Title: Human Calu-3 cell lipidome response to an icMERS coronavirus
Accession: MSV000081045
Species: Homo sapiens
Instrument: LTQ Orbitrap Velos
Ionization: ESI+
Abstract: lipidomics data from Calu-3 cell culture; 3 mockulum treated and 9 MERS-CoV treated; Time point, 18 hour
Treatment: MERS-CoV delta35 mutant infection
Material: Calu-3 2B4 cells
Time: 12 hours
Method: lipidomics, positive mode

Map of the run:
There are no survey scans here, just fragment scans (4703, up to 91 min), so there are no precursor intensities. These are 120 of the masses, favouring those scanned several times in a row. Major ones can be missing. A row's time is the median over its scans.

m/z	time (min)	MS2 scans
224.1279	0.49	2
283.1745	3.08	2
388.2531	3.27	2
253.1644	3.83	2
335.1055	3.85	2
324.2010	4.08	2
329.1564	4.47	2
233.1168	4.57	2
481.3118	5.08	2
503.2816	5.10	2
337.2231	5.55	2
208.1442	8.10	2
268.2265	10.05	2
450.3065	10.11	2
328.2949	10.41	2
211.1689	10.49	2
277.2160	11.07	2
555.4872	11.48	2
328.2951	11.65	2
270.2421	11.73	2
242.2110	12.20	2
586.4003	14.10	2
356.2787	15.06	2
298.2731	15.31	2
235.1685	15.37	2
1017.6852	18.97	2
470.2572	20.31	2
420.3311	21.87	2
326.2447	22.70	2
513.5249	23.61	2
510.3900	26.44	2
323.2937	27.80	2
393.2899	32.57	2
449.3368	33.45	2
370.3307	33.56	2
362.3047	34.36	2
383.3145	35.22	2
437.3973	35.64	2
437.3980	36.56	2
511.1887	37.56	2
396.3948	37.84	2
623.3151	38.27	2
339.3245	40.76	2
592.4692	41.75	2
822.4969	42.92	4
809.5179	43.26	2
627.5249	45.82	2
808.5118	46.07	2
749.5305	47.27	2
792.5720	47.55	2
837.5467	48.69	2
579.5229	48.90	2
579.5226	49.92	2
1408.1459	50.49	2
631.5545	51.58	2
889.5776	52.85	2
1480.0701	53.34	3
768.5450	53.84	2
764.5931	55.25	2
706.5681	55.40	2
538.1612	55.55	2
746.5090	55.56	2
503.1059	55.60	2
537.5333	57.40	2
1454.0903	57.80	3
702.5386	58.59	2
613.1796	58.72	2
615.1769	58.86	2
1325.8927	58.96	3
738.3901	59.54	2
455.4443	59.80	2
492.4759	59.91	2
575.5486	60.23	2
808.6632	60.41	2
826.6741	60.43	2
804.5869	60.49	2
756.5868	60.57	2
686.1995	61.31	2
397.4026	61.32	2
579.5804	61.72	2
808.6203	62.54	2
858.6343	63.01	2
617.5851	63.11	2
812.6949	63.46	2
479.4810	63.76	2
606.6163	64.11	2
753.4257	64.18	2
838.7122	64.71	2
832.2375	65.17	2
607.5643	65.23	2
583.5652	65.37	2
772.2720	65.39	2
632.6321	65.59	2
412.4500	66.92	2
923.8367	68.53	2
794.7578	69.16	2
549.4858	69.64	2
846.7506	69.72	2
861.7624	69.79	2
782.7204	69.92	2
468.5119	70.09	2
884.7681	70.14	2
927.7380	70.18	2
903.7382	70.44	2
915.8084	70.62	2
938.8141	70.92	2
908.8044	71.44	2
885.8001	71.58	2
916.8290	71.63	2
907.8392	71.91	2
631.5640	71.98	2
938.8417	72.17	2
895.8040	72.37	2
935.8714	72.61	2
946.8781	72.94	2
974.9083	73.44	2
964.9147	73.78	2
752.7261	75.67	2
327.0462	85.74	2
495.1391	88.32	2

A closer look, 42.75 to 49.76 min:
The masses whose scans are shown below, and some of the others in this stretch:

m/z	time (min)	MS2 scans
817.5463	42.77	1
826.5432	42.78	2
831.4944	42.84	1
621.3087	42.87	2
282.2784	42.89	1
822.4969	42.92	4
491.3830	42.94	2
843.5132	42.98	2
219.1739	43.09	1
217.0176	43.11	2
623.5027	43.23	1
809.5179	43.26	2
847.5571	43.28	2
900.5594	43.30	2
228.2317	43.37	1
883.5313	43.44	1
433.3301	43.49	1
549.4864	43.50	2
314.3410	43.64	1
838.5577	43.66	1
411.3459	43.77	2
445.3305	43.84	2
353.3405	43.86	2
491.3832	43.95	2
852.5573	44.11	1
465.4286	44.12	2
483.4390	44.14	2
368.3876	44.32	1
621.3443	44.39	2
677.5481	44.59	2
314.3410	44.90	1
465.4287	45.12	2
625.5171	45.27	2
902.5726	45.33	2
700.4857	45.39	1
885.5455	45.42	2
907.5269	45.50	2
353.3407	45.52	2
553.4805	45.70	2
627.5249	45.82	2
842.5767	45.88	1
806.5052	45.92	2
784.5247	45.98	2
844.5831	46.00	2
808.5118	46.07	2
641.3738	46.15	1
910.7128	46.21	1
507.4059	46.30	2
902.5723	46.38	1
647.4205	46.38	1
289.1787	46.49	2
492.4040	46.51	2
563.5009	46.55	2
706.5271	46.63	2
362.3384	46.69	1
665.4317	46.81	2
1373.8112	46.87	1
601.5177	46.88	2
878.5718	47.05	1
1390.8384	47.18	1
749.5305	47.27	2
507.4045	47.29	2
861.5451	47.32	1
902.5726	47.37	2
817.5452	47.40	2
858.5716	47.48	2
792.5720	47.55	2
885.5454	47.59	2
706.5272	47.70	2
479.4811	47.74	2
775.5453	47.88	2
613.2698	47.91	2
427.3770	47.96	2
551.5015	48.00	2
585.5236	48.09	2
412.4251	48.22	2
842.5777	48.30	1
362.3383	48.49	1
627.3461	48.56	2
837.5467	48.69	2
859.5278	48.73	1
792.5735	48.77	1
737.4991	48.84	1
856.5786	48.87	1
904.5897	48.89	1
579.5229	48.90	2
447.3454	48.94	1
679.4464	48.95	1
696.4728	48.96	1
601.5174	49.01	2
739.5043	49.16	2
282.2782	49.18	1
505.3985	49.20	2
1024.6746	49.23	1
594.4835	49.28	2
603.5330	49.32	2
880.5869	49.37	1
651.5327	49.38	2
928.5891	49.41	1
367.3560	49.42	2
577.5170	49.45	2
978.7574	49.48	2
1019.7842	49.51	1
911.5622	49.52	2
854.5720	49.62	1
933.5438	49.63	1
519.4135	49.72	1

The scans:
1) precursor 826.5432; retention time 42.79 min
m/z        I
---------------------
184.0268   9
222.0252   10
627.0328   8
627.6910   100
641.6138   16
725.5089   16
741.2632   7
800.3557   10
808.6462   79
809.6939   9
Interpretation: Best ion formula, uncertain: C41H81NO13P+. Another ion of the same compound would help confirm this. Much of the strong signal is not assigned to this ion.

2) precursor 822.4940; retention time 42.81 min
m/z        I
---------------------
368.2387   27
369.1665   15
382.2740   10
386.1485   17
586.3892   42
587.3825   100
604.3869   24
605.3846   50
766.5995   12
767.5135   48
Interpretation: Best ion formula, uncertain: C44H72NO13+. A better scan would help confirm this. Estimated probability 0.72.
Peaks: 368.2387 = C27H30N+ | 382.2740 = C25H36NO2+ | 586.3892 = C35H54O7+• | 587.3825 = C34H53NO7+• | 604.3869 = C34H54NO8+

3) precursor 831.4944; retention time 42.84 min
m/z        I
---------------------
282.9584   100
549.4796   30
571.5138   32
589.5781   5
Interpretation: Composition C41H77NaO13P+; not identified further. A better scan would help confirm this.

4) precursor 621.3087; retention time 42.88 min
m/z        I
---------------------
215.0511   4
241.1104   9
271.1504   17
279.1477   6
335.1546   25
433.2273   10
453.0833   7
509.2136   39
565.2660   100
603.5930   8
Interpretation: Composition C33H51O7P2+; not identified further. A better scan would help confirm this.

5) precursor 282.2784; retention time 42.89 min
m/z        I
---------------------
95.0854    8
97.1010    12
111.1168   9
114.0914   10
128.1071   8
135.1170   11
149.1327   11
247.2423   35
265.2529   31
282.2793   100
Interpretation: A weak lead: FA 18:1 amide, C18H35NO, [M+H]+. Estimated probability 0.61.
Peaks: 95.0854 = C7H11+ | 97.1010 = C7H13+ | 111.1168 = C8H15+ | 114.0914 = C6H12NO+ | 128.1071 = C7H14NO+ | 135.1170 = C10H15+ | 149.1327 = C11H17+ | 247.2423 = C18H31+ | 265.2529 = C18H33O+ | 282.2793 = C18H36NO+ precursor

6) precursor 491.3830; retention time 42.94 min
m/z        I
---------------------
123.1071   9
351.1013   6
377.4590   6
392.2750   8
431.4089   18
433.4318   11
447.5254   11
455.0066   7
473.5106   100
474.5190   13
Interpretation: Composition C29H51N2O4+; not identified further. A better scan would help confirm this.

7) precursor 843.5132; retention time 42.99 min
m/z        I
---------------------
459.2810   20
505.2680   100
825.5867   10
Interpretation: Best ion formula, uncertain: C46H77NaO10P+.
Peaks: 505.2680 = C26H43NaO6P+

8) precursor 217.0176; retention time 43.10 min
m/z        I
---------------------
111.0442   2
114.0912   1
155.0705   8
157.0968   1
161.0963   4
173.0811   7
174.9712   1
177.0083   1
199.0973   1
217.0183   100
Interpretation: Mass differences fit C3H6 to 174.9712. Fragments with one fitting formula: 111.0442 C6H7O2+. No confident formula. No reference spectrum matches.

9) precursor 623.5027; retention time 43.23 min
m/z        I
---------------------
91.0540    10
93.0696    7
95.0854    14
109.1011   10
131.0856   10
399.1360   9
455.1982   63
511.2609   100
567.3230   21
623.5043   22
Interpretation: Fragments with one fitting formula: 131.0856 C10H11+, 109.1011 C8H13+, 95.0854 C7H11+, 93.0696 C7H9+, 91.0540 C7H7+. No confident formula. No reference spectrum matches.

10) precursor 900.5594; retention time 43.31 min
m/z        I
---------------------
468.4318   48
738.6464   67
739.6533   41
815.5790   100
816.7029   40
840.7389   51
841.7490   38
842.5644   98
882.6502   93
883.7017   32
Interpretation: Best ion formula, uncertain: C47H83NO13P+. Another ion of the same compound would help confirm this.

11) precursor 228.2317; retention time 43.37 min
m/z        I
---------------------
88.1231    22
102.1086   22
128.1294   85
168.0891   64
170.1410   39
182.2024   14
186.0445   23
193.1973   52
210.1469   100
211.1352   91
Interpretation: Best ion formula, uncertain: C14H30NO+. A better scan would help confirm this. Much of the strong signal is not assigned to this ion.

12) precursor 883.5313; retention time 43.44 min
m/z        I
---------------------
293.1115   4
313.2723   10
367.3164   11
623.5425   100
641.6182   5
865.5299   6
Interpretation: Probably PI 38:6, C47H79O13P, as [M+H]+. A better scan would help confirm this. Estimated probability 0.90.
Peaks: 623.5425 = C42H71O3+

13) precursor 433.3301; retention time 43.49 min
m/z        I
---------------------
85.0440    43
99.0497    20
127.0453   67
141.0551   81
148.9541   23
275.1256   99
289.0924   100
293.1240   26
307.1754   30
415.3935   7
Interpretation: Best ion formula, uncertain: C27H45O4+. Much of the strong signal is not assigned to this ion.

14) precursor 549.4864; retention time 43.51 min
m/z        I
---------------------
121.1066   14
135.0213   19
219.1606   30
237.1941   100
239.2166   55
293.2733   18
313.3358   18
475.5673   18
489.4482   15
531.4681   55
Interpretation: Best ion formula, uncertain: C35H65O4+. A better scan would help confirm this.

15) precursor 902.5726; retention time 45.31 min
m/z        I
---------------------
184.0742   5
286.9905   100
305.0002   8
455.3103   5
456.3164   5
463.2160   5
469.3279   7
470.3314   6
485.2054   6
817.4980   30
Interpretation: Best ion formula, uncertain: C47H85NO13P+. Another ion of the same compound would help confirm this. Estimated probability 0.69.
Peaks: 184.0742 = C5H15NO4P+ | 456.3164 = C21H46NO9+ | 469.3279 = C23H50O7P+

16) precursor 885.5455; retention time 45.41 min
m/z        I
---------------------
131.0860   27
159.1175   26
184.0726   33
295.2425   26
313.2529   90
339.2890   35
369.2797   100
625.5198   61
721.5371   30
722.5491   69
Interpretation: Fragments with one fitting formula: 159.1175 C12H15+, 131.0860 C10H11+. No confident formula. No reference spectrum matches.

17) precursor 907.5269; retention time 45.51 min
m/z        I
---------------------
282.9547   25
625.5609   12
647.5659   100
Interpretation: Likely formula C47H81O13P ([M+Na]+, ion C47H81NaO13P+). A better scan would help confirm this. Estimated probability 0.91.

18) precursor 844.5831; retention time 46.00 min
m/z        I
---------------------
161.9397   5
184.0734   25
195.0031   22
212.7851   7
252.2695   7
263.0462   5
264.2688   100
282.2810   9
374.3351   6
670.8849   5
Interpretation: A weak lead: PE 44:8, C49H82NO8P, [M+H]+. A better scan would help confirm this. Estimated probability 0.69.
Peaks: 184.0734 = C5H15NO4P+ | 252.2695 = C17H34N+ | 263.0462 = C13H12O4P+ | 264.2688 = C18H34N+

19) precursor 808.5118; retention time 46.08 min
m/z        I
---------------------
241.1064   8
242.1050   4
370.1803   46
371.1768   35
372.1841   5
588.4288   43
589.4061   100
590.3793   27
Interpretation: Best ion formula, uncertain: C48H69N3NaO6+. What was isolated is the M+2 isotope of that ion. Estimated probability 0.55.

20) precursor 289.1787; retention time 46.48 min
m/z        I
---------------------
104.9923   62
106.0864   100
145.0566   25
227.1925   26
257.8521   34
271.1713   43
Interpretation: Composition C18H25O3+; not identified further. A better scan would help confirm this.

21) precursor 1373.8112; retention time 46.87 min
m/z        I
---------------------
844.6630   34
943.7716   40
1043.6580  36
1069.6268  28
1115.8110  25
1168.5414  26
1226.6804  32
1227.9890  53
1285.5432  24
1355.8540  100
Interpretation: Best ion formula, uncertain: C66H121N2O27+. Much of the strong signal is not assigned to this ion.

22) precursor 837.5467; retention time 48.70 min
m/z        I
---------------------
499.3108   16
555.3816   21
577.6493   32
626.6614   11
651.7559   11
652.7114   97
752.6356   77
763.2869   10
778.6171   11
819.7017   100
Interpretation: Best ion formula, uncertain: C43H82O13P+. Another ion of the same compound would help confirm this. Much of the strong signal is not assigned to this ion.

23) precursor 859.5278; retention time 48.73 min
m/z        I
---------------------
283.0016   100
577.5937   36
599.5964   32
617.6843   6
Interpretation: Best ion formula, uncertain: C43H81NaO13P+. A better scan would help confirm this. Estimated probability 0.70.
Peaks: 577.5937 = C39H77O2+ | 599.5964 = C38H79O4+

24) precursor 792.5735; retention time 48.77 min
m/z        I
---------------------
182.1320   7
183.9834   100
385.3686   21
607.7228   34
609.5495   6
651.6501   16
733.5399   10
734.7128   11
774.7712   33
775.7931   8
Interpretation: Best ion formula, uncertain: C42H83NO10P+.

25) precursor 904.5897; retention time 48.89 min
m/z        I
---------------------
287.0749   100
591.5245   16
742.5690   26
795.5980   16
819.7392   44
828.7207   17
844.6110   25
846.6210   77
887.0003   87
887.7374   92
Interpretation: Best ion formula, uncertain: C47H87NO13P+. A better scan would help confirm this.

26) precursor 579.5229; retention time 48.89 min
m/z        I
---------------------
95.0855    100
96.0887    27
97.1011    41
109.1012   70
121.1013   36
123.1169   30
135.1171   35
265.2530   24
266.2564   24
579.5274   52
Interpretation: Fragments with one fitting formula: 135.1171 C10H15+, 123.1169 C9H15+, 121.1013 C9H13+, 109.1012 C8H13+, 97.1011 C7H13+, 95.0855 C7H11+. Tentative formulas, best first: C39H67N2O+ 0.14. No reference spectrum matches.

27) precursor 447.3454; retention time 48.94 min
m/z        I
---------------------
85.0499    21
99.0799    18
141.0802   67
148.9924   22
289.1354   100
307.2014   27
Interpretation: Likely formula C28H46O4 ([M+H]+, ion C28H47O4+). Much of the strong signal is not assigned to this ion.

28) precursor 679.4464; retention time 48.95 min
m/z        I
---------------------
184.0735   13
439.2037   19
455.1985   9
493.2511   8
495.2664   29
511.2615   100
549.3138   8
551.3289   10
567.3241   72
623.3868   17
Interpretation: Best ion formula, uncertain: C42H64O5P+. Estimated probability 0.53.
Candidates for C42H63O5P [M+H]+, with the chance of each: CC(C)(C)c1ccc(OP(=O)(Oc2ccc(C(C)(C)C)cc2C(C)(C)C)Oc2ccc(C(C)(C)CO)cc2C(C)(C)C)c(C(C)(C)C)c1 (in silico), p=0.14 | not listed, p=0.86
Peaks: 439.2037 = C26H32O4P+ | 455.1985 = C26H32O5P+ | 493.2511 = C30H38O4P+ | 495.2664 = C30H40O4P+ | 511.2615 = C30H40O5P+ | 549.3138 = C34H46O4P+ | 551.3289 = C34H48O4P+ | 567.3241 = C34H48O5P+ | 623.3868 = C38H56O5P+

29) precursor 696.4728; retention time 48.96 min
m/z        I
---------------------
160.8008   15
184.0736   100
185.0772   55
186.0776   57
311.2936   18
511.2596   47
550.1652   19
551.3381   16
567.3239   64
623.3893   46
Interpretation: Best ion formula, uncertain: C42H67NO5P+. A better scan would help confirm this.

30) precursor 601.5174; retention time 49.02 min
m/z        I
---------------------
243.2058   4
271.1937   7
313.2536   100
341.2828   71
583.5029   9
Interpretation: Best ion formula, uncertain: C39H69O4+.
Peaks: 313.2536 = C22H33O+ | 341.2828 = C24H37O+

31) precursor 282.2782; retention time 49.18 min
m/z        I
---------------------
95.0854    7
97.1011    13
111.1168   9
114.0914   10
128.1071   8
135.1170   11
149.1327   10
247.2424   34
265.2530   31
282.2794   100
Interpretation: A weak lead: FA 18:1 amide, C18H35NO, [M+H]+. Estimated probability 0.61.
Peaks: 95.0854 = C7H11+ | 97.1011 = C7H13+ | 111.1168 = C8H15+ | 114.0914 = C6H12NO+ | 128.1071 = C7H14NO+ | 135.1170 = C10H15+ | 149.1327 = C11H17+ | 247.2424 = C18H31+ | 265.2530 = C18H33O+ | 282.2794 = C18H36NO+ precursor

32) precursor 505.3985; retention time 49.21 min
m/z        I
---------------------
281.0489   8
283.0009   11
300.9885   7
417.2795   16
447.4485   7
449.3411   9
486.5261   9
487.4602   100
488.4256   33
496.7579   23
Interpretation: Reads as siloxane background ion. A better scan would help confirm this. Estimated probability 0.93.

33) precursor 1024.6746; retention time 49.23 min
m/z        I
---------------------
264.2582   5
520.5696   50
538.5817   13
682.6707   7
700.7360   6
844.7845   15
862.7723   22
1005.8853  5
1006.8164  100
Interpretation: Best ion formula, uncertain: C52H98NO18+. A better scan would help confirm this. Much of the strong signal is not assigned to this ion.

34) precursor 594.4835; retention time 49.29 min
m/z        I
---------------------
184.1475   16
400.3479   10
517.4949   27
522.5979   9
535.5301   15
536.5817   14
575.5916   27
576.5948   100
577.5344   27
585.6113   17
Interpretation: Composition C32H69NO6P+; not identified further. A better scan would help confirm this.

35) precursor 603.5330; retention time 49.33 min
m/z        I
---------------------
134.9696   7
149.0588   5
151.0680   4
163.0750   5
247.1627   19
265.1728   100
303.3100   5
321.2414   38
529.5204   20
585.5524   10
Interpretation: Best ion formula, uncertain: C39H71O4+.

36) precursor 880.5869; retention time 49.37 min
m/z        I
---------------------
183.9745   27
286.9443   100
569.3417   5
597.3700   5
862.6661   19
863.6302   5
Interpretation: Probably PI 36:2, C45H83O13P, as [M+NH4]+. Another ion of the same compound would help confirm this. Estimated probability 0.87.
Peaks: 286.9443 = C5H4O12P+

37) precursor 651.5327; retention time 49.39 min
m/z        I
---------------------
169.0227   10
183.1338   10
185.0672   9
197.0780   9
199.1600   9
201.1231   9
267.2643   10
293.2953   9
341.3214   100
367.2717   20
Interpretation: Likely formula C43H72O5 ([M+H-H2O]+, ion C43H71O4+). Estimated probability 0.88. Class: Glycerolipids. A better scan would help confirm this.
Peaks: 341.3214 = C25H41+

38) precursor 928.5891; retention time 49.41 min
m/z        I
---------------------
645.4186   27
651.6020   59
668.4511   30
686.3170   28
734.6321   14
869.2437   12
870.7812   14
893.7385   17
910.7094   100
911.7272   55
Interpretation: Best ion formula, uncertain: C49H87NO13P+.

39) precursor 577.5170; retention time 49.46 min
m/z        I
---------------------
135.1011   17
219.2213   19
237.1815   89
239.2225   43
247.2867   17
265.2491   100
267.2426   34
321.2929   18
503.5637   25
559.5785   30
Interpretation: Composition C37H69O4+; not identified further. A better scan would help confirm this.

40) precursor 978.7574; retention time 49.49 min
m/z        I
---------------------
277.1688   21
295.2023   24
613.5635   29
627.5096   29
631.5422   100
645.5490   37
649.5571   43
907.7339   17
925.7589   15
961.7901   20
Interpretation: Best ion formula, uncertain: C57H104NO11+. A better scan would help confirm this.

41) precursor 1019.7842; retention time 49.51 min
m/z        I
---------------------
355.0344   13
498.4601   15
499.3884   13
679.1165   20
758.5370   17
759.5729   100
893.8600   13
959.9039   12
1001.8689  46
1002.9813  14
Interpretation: Best ion formula, uncertain: C59H107N2O11+. Another ion of the same compound would help confirm this.

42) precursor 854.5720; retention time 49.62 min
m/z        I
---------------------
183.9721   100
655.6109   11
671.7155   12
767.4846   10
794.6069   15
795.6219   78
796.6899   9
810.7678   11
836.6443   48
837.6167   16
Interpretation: Best ion formula, uncertain: C43H85NO13P+. A better scan would help confirm this. Much of the strong signal is not assigned to this ion.

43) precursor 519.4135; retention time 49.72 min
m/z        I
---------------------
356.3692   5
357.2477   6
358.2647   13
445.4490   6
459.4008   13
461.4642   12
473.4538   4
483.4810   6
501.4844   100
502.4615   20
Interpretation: Best ion formula, uncertain: C31H55N2O4+. A better scan would help confirm this.

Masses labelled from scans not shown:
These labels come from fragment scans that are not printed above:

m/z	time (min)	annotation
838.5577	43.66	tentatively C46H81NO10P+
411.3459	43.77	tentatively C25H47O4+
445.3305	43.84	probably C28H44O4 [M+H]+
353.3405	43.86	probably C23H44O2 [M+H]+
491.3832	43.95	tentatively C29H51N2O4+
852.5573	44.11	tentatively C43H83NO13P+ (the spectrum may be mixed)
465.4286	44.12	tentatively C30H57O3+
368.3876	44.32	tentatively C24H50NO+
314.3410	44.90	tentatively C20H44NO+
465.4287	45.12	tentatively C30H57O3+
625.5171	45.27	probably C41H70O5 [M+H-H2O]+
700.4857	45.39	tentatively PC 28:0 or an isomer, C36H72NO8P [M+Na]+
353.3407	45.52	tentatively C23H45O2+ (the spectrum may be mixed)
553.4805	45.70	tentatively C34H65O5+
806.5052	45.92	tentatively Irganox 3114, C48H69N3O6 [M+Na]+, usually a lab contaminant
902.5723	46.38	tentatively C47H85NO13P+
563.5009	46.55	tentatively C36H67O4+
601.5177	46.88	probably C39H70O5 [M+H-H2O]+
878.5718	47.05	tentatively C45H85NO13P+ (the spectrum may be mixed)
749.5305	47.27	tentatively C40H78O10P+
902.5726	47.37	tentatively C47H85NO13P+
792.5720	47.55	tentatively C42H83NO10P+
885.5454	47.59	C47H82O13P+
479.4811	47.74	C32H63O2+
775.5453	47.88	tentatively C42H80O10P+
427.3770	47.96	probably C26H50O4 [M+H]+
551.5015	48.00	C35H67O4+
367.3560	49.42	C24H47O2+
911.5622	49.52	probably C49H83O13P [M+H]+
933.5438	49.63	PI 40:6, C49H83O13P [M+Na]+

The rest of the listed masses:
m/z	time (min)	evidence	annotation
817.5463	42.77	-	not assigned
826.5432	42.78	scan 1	tentatively C41H81NO13P+ (the spectrum may be mixed)
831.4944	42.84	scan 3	probably C41H77NaO13P+
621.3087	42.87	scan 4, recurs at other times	probably C33H51O7P2+ (perhaps background, or a peak's tail)
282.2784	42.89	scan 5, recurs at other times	tentatively FA 18:1 amide, C18H35NO [M+H]+, usually a lab contaminant (perhaps background, or a peak's tail)
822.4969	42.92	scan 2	tentatively C44H72NO13+
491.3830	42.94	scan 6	probably C29H51N2O4+
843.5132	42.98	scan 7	tentatively C46H77NaO10P+
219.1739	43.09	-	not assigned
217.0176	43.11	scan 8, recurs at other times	not assigned (perhaps background, or a peak's tail)
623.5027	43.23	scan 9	not assigned
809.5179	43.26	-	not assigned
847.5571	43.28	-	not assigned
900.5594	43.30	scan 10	tentatively C47H83NO13P+
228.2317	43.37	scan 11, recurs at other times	tentatively C14H30NO+ (the spectrum may be mixed) (perhaps background, or a peak's tail)
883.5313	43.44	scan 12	likely PI 38:6, C47H79O13P [M+H]+
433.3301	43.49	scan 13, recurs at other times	tentatively C27H45O4+ (the spectrum may be mixed) (perhaps background, or a peak's tail)
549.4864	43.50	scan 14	tentatively C35H65O4+
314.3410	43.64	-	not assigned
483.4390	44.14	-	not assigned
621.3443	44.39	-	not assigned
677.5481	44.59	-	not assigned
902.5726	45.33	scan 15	tentatively C47H85NO13P+
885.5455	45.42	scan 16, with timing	probably [M+H]+ of the molecule that gives 907.5269 (C47H81O13P)
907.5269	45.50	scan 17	probably C47H81O13P [M+Na]+
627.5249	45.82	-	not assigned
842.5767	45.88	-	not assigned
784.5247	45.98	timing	probably [M+H]+ of the molecule that gives 806.5052 (tentatively Irganox 3114), usually a lab contaminant
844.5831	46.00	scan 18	tentatively PE 44:8, C49H82NO8P [M+H]+
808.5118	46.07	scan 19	perhaps an isotope peak of C48H69N3NaO6+
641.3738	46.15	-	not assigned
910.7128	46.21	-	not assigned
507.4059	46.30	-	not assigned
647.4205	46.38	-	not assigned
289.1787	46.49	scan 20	probably C18H25O3+
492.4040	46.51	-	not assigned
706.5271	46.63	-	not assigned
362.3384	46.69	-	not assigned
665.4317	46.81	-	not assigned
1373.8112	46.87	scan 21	tentatively C66H121N2O27+ (the spectrum may be mixed)
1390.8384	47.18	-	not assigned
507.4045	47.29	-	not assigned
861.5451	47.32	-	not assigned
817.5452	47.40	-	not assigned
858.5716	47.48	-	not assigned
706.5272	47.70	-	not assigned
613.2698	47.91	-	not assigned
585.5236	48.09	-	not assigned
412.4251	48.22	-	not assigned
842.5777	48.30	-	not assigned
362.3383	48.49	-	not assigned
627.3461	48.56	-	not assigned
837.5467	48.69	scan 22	tentatively C43H82O13P+ (the spectrum may be mixed)
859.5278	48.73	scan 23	tentatively C43H81NaO13P+
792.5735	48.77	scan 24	tentatively C42H83NO10P+
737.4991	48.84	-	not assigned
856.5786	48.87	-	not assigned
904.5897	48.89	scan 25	tentatively C47H87NO13P+
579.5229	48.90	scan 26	not assigned
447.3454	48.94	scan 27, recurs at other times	probably C28H46O4 [M+H]+ (the spectrum may be mixed) (perhaps background, or a peak's tail)
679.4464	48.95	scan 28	tentatively C42H64O5P+
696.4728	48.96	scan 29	tentatively C42H67NO5P+
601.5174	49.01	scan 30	tentatively C39H69O4+
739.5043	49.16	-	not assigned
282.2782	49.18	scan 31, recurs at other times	tentatively FA 18:1 amide, C18H35NO [M+H]+, usually a lab contaminant (perhaps background, or a peak's tail)
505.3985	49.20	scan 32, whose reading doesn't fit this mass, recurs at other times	not assigned (perhaps background, or a peak's tail)
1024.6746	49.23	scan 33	tentatively C52H98NO18+ (the spectrum may be mixed)
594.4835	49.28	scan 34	probably C32H69NO6P+
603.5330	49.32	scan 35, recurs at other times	tentatively C39H71O4+ (perhaps background, or a peak's tail)
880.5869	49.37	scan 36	likely PI 36:2, C45H83O13P [M+NH4]+
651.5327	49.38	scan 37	probably C43H72O5 [M+H-H2O]+
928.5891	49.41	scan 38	tentatively C49H87NO13P+
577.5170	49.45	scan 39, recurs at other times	probably C37H69O4+ (perhaps background, or a peak's tail)
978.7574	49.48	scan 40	tentatively C57H104NO11+
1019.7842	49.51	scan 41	tentatively C59H107N2O11+
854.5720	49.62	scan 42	tentatively C43H85NO13P+ (the spectrum may be mixed)
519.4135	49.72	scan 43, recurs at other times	tentatively C31H55N2O4+ (perhaps background, or a peak's tail)

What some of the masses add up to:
- At 45.50 min, 2 masses probably come from one molecule, C47H81O13P: 907.5269 [M+Na]+ and 885.5455 [M+H]+.
- At 45.92 min, 2 masses probably come from one molecule, tentatively Irganox 3114 (C48H69N3O6), usually a lab contaminant: 806.5052 [M+Na]+ and 784.5247 [M+H]+.